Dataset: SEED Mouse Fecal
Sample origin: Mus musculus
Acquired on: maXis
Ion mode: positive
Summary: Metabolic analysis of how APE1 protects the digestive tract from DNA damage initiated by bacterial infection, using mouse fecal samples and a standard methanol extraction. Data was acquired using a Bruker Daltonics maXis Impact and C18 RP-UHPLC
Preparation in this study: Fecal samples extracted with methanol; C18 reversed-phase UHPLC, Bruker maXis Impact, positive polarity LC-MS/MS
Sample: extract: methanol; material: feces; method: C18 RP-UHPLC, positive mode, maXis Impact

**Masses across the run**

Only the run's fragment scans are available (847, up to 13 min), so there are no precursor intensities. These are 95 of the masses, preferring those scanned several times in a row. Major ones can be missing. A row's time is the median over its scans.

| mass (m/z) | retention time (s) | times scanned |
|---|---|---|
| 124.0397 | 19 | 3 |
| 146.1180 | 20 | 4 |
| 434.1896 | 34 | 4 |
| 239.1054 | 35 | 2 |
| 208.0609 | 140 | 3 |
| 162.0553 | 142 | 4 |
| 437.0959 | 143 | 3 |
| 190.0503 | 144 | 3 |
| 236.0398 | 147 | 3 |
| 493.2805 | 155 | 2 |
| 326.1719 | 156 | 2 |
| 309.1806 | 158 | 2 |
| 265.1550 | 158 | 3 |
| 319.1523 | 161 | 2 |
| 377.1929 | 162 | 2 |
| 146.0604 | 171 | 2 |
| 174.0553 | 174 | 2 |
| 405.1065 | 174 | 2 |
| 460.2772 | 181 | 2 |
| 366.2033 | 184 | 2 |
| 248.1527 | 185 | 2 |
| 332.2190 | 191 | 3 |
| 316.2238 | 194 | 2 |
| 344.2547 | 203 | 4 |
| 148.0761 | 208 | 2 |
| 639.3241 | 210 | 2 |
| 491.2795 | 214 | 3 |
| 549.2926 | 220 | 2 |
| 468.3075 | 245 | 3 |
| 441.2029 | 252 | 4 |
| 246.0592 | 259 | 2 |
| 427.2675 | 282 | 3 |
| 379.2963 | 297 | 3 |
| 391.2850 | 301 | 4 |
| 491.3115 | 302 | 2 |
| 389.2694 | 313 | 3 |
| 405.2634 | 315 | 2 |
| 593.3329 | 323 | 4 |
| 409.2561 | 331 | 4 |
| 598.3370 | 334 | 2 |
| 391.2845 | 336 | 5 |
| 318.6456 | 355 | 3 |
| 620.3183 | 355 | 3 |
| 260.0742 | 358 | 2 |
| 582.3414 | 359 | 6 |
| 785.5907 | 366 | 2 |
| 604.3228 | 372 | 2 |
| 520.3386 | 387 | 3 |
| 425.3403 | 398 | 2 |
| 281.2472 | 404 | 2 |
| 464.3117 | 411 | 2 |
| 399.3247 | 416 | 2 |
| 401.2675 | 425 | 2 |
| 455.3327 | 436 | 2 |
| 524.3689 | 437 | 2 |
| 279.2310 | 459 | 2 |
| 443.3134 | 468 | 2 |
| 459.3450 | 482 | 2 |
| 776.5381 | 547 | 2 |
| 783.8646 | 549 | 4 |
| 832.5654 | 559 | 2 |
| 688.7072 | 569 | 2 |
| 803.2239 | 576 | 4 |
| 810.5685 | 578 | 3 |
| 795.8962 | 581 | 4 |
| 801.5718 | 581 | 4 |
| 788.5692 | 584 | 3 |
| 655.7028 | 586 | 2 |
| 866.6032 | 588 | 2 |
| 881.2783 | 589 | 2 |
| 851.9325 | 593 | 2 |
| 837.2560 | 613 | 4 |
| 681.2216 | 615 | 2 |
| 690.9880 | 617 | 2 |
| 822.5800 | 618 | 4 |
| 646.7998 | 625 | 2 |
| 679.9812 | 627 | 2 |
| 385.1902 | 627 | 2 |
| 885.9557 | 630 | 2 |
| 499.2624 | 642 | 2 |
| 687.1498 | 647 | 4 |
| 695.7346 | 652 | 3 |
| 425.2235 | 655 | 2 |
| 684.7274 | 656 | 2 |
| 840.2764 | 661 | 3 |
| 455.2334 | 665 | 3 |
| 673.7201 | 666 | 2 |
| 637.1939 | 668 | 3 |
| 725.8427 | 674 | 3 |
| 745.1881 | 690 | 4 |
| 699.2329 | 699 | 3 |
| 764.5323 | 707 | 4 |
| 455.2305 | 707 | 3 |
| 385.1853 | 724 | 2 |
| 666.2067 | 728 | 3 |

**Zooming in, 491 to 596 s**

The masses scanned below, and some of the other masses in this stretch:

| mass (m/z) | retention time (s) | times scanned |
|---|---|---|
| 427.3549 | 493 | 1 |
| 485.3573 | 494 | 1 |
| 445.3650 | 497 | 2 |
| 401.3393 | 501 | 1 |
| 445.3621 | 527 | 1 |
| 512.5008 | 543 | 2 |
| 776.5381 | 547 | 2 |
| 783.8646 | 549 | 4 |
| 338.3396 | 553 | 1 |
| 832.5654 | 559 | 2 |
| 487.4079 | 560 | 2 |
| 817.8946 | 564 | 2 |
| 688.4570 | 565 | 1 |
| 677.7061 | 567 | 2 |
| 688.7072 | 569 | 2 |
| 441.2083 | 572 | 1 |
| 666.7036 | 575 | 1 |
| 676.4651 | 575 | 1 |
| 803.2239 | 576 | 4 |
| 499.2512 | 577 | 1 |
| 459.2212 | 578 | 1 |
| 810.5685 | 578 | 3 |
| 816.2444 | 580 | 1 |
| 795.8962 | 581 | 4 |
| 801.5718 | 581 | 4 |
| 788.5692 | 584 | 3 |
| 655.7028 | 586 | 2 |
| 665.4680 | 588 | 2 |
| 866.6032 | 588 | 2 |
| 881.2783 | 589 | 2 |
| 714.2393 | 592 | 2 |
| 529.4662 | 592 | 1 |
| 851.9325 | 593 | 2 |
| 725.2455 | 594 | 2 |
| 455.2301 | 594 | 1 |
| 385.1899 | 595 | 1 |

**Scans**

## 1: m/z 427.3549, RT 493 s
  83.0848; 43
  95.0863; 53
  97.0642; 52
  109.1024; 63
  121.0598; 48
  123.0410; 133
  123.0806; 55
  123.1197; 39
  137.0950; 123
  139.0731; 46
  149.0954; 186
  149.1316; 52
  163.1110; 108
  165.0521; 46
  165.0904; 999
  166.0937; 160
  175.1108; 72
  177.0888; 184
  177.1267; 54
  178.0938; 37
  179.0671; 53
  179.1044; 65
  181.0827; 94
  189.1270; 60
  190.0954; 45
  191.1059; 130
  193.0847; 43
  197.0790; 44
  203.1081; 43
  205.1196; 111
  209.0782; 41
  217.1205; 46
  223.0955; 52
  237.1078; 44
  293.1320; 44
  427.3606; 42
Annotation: Ion formula C29H47O2+; adduct and structure open. Likely class: Prenol lipids.
Structure candidates for C29H46O2 [M+H]+, most likely first: 48% CC(C)=CCCC(C)=CCCC(C)CCCC1(C)CCc2c(C)c(O)c(C)c(C)c2O1 | 52% none of these
Peaks: 427.3606: C29H47O2+ precursor | 217.1205: C14H17O2+ | 203.1081: C13H15O2+ | 191.1059: C12H15O2+ | 189.1270: C13H17O+ | 177.1267: C12H17O+ | 175.1108: C12H15O+ | 165.0904: C10H13O2+ | 163.1110: C11H15O+ | 149.1316: C11H17+ | 149.0954: C10H13O+ | 137.0950: C9H13O+ | 123.0806: C8H11O+ | 109.1024: C8H13+ | 97.0642: C6H9O+ | 95.0863: C7H11+ | 83.0848: C6H11+

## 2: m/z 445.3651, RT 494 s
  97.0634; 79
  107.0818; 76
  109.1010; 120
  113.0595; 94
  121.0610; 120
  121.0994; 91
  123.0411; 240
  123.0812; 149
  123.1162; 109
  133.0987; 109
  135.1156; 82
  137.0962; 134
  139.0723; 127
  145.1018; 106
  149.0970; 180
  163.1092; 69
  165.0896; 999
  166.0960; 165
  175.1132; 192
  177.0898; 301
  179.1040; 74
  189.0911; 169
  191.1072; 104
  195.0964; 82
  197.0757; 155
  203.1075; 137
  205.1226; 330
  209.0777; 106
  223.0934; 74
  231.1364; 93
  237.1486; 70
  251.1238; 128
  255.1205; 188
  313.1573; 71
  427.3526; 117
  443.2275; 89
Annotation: Ion formula C29H49O3+; adduct and structure open. A better scan would help confirm this.
Peaks: 237.1486: C14H21O3+ | 231.1364: C15H19O2+ | 205.1226: C13H17O2+ | 203.1075: C13H15O2+ | 191.1072: C12H15O2+ | 189.0911: C12H13O2+ | 177.0898: C11H13O2+ | 175.1132: C12H15O+ | 165.0896: C10H13O2+ | 149.0970: C10H13O+ | 145.1018: C11H13+ | 137.0962: C9H13O+ | 135.1156: C10H15+ | 123.1162: C9H15+ | 123.0812: C8H11O+ | 113.0595: C6H9O2+ | 109.1010: C8H13+ | 97.0634: C6H9O+

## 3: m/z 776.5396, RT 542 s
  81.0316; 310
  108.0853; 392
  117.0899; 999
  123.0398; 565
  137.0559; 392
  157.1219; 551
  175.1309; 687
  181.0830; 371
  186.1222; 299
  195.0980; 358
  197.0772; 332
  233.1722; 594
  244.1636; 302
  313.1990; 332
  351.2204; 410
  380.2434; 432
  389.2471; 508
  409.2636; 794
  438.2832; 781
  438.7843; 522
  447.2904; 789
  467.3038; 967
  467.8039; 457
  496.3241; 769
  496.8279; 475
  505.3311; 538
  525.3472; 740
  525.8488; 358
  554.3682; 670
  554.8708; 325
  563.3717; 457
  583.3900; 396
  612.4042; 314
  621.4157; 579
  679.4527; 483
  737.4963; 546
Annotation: Formula: undetermined. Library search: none.

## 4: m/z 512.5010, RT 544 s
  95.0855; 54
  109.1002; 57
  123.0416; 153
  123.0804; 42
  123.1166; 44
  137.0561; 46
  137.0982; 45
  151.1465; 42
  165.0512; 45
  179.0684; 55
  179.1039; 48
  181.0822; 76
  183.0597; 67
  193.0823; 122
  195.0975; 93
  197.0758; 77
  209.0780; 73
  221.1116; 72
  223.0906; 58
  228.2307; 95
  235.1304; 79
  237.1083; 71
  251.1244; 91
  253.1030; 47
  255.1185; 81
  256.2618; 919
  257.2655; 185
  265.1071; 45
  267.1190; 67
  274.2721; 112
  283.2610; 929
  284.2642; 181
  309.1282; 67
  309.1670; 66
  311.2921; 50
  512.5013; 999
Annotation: Ion formula probably C32H66NO3+. A better scan would help confirm this.
Peaks: 512.5013: C32H66NO3+ precursor | 311.2921: C20H39O2+ | 283.2610: C18H35O2+ | 274.2721: C16H36NO2+ | 256.2618: C16H34NO+ | 228.2307: C14H30NO+ | 123.1166: C9H15+ | 123.0804: C8H11O+ | 109.1002: C8H13+ | 95.0855: C7H11+

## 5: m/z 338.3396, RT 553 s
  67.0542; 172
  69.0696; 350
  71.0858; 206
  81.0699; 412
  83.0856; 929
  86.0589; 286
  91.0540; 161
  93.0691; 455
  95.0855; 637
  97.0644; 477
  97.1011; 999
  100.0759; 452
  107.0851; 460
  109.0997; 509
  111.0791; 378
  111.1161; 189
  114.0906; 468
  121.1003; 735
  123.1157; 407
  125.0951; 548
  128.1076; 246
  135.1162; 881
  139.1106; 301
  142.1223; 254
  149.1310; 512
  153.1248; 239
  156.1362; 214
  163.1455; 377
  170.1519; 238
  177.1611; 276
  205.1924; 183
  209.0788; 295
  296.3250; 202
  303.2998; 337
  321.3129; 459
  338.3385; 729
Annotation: Ion formula probably C22H44NO+.
Peaks: 338.3385: C22H44NO+ precursor | 321.3129: C22H41O+ (loss of NH3) | 149.1310: C11H17+ | 142.1223: C8H16NO+ (loss of C14H28) | 139.1106: C9H15O+ (loss of C13H29N) | 135.1162: C10H15+ | 128.1076: C7H14NO+ | 125.0951: C8H13O+ | 123.1157: C9H15+ | 121.1003: C9H13+ | 114.0906: C6H12NO+ | 111.1161: C8H15+ | 111.0791: C7H11O+ | 107.0851: C8H11+ | 100.0759: C5H10NO+ | 97.1011: C7H13+ | 97.0644: C6H9O+ | 95.0855: C7H11+ | 93.0691: C7H9+ | 91.0540: C7H7+ | 86.0589: C4H8NO+ | 83.0856: C6H11+ | 81.0699: C6H9+ | 71.0858: C5H11+ | 69.0696: C5H9+ | 67.0542: C5H7+

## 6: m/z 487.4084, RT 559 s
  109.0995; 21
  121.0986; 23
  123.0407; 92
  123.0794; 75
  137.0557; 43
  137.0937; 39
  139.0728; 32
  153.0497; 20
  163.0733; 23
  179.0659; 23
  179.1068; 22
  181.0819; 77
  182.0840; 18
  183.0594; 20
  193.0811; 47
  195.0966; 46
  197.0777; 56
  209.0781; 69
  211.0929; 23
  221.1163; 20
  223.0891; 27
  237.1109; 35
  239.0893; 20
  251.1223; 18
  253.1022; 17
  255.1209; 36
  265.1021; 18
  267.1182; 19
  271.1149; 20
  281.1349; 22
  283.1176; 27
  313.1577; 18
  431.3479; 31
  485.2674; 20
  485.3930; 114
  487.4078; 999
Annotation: Neutral losses: C4H8 to 431.3479. Formula: undetermined. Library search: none.

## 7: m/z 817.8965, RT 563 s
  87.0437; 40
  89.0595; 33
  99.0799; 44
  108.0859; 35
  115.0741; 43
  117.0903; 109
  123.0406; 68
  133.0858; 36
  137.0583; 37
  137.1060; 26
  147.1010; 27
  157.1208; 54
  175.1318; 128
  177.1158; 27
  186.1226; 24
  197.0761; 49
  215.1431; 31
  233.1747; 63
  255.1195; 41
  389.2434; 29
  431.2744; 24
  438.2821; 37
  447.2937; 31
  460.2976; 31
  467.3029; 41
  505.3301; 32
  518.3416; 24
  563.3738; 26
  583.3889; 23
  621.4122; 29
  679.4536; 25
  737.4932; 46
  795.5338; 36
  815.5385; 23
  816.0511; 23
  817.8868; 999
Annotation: By mass alone: 89.0595 C4H9O2+, 87.0437 C4H7O2+. Formula: undetermined. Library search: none.

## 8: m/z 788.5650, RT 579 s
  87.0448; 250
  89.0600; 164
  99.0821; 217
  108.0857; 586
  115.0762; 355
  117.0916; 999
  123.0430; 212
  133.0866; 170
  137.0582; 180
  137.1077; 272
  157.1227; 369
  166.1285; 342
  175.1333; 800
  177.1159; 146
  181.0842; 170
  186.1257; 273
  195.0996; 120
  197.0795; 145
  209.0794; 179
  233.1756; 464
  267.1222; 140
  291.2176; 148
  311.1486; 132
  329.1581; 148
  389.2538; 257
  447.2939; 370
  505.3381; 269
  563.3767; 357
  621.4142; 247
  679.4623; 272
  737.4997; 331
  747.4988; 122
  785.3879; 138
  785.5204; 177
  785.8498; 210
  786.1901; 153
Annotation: By mass alone: 137.1077 C8H13N2+, 99.0821 C6H11O+, 89.0600 C4H9O2+, 87.0448 C4H7O2+. Formula: undetermined. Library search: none.

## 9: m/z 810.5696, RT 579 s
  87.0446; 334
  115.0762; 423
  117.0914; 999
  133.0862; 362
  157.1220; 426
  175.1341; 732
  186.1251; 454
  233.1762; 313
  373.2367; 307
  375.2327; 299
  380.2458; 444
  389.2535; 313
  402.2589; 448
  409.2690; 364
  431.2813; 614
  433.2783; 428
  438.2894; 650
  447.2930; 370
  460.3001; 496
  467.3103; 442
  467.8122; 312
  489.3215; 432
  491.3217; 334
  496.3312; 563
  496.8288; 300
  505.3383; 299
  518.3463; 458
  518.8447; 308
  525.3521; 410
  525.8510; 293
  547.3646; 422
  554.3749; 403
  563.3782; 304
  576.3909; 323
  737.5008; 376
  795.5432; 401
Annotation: By mass alone: 87.0446 C4H7O2+. Formula: undetermined. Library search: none.

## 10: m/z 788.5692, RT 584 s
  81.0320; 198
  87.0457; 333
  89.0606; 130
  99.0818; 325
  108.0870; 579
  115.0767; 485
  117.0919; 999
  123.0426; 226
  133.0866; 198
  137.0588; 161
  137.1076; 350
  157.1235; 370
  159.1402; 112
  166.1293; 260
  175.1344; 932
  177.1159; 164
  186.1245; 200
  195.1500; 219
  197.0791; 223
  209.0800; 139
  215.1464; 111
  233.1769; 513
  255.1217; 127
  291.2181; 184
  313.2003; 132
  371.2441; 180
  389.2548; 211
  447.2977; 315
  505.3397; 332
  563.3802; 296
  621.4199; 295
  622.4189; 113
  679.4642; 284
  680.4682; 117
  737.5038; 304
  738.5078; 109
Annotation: By mass alone: 137.1076 C8H13N2+, 115.0767 C6H11O2+, 99.0818 C6H11O+, 89.0606 C4H9O2+, 87.0457 C4H7O2+. Formula: undetermined. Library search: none.

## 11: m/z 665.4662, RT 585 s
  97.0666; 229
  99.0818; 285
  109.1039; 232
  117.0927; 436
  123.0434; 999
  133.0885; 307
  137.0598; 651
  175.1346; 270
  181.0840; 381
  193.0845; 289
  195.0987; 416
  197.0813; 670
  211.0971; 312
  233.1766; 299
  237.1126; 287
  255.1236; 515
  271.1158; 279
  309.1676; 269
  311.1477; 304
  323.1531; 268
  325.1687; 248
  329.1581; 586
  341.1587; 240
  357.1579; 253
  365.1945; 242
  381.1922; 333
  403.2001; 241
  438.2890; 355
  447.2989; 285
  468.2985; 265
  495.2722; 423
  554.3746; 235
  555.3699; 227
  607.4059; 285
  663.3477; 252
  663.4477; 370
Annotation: By mass alone: 117.0927 C6H13O2+, 99.0818 C6H11O+. Formula: undetermined. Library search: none.

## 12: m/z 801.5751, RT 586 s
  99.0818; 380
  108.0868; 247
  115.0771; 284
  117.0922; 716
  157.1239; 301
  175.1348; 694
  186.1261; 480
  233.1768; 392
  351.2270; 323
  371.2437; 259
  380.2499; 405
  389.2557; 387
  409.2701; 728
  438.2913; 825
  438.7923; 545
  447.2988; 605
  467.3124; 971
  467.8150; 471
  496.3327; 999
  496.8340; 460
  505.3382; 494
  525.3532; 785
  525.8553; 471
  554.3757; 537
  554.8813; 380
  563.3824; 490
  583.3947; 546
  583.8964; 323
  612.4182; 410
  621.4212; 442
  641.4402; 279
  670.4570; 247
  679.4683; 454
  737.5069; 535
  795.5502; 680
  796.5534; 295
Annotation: By mass alone: 157.1239 C9H17O2+, 99.0818 C6H11O+. Formula: undetermined. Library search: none.

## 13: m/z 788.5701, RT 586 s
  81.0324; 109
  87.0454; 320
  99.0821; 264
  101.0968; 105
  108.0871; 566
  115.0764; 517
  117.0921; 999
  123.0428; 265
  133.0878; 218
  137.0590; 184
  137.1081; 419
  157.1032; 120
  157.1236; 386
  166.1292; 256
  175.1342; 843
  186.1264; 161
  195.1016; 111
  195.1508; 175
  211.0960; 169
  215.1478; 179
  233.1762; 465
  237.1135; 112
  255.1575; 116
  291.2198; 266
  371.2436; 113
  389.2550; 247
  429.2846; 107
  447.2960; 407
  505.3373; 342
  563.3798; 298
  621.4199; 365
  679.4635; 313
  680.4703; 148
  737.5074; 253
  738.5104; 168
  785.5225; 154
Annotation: By mass alone: 137.1081 C8H13N2+, 99.0821 C6H11O+, 87.0454 C4H7O2+. Formula: undetermined. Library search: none.

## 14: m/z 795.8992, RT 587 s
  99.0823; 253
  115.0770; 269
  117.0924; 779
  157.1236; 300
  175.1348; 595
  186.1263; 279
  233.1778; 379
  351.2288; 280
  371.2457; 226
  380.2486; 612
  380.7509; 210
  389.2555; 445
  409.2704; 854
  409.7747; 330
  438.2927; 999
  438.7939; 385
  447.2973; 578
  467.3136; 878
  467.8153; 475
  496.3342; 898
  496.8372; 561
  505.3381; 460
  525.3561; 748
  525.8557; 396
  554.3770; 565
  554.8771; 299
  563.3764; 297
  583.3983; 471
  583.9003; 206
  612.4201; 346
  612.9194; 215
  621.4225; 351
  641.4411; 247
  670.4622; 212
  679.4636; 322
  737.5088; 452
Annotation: By mass alone: 157.1236 C9H17O2+, 117.0924 C6H13O2+, 115.0770 C6H11O2+. Formula: undetermined. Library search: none.

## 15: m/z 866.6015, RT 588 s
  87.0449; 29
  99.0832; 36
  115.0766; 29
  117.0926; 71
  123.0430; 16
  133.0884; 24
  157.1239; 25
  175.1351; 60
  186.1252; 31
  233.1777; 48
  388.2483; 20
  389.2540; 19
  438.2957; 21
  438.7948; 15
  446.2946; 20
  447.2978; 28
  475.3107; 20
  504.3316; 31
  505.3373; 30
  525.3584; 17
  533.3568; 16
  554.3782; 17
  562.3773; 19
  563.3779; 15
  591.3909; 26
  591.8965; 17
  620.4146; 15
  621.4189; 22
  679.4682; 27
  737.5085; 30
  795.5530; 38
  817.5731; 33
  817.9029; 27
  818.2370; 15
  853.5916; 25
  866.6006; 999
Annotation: By mass alone: 157.1239 C9H17O2+, 117.0926 C6H13O2+, 87.0449 C4H7O2+. Formula: undetermined. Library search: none.

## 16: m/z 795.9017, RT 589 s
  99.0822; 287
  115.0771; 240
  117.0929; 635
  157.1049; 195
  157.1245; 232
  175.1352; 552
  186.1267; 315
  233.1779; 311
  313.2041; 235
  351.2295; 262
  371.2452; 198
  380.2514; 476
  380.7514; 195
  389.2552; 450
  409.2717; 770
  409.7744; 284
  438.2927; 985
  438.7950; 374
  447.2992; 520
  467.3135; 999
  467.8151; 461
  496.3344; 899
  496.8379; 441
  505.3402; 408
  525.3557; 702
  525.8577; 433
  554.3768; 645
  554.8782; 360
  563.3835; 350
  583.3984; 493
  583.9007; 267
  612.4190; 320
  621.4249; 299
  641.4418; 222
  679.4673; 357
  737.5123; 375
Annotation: By mass alone: 115.0771 C6H11O2+, 99.0822 C6H11O+. Formula: undetermined. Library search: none.

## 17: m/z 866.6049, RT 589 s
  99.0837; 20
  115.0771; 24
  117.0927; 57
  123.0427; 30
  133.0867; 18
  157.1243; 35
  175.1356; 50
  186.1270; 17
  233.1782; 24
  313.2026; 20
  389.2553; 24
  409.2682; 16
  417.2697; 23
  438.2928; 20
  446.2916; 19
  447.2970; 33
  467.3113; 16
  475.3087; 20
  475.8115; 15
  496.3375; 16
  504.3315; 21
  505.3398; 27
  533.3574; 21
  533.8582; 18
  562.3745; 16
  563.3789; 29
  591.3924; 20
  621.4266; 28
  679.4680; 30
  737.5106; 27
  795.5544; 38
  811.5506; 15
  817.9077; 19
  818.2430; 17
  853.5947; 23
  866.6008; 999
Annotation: By mass alone: 117.0927 C6H13O2+, 115.0771 C6H11O2+. Formula: undetermined. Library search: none.

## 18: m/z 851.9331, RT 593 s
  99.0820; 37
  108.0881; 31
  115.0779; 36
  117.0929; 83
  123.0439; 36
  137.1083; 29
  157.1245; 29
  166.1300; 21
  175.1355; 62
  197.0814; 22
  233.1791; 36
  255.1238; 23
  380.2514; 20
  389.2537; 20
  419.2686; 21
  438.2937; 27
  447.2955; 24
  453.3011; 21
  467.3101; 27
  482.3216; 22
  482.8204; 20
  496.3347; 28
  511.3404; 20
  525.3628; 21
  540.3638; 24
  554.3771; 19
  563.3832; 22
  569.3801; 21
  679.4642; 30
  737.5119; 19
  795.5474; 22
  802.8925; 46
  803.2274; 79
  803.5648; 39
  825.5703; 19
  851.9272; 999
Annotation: By mass alone: 137.1083 C8H13N2+, 99.0820 C6H11O+. Formula: undetermined. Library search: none.

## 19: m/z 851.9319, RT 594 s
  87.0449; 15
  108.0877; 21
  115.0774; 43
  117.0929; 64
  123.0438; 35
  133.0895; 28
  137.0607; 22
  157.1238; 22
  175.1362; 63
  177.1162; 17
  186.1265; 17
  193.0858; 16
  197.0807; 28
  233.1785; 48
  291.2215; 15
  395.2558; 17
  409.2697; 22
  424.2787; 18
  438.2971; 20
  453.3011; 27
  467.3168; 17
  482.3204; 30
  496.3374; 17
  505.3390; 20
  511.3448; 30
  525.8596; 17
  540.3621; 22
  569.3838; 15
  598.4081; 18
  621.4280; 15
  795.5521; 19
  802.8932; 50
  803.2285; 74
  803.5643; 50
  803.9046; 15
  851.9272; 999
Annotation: By mass alone: 157.1238 C9H17O2+, 87.0449 C4H7O2+. Formula: undetermined. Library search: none.

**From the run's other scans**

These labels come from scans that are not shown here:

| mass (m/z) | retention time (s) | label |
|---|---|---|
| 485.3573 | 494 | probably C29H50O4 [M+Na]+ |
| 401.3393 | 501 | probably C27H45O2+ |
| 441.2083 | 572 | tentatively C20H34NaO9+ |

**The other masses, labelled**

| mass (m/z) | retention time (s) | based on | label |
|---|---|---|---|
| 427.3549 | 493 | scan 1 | C29H47O2+ |
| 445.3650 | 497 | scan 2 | probably C29H49O3+ |
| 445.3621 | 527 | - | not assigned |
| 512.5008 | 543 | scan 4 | tentatively C32H66NO3+ |
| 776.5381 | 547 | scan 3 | not assigned |
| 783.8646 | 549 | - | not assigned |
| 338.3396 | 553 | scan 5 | tentatively C22H44NO+ |
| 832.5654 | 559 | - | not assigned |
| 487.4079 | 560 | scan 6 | not assigned |
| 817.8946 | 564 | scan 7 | not assigned |
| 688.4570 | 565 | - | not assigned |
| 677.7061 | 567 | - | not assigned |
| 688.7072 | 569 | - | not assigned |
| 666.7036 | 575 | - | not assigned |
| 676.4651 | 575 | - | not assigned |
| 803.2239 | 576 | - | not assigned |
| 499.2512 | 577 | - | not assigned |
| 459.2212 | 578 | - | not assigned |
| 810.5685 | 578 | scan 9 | not assigned |
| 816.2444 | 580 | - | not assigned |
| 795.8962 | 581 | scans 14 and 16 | not assigned |
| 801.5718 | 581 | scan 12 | not assigned |
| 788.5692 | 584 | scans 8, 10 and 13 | not assigned |
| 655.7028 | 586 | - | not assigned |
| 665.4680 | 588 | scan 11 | not assigned |
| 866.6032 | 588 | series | likely an ethoxylated polymer, in a series 44.026 Da apart in neutral mass |
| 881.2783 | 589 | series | likely an ethoxylated polymer, in a series 44.026 Da apart in neutral mass |
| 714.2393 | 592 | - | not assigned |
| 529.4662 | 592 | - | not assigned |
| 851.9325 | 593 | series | likely an ethoxylated polymer, in a series 44.026 Da apart in neutral mass |
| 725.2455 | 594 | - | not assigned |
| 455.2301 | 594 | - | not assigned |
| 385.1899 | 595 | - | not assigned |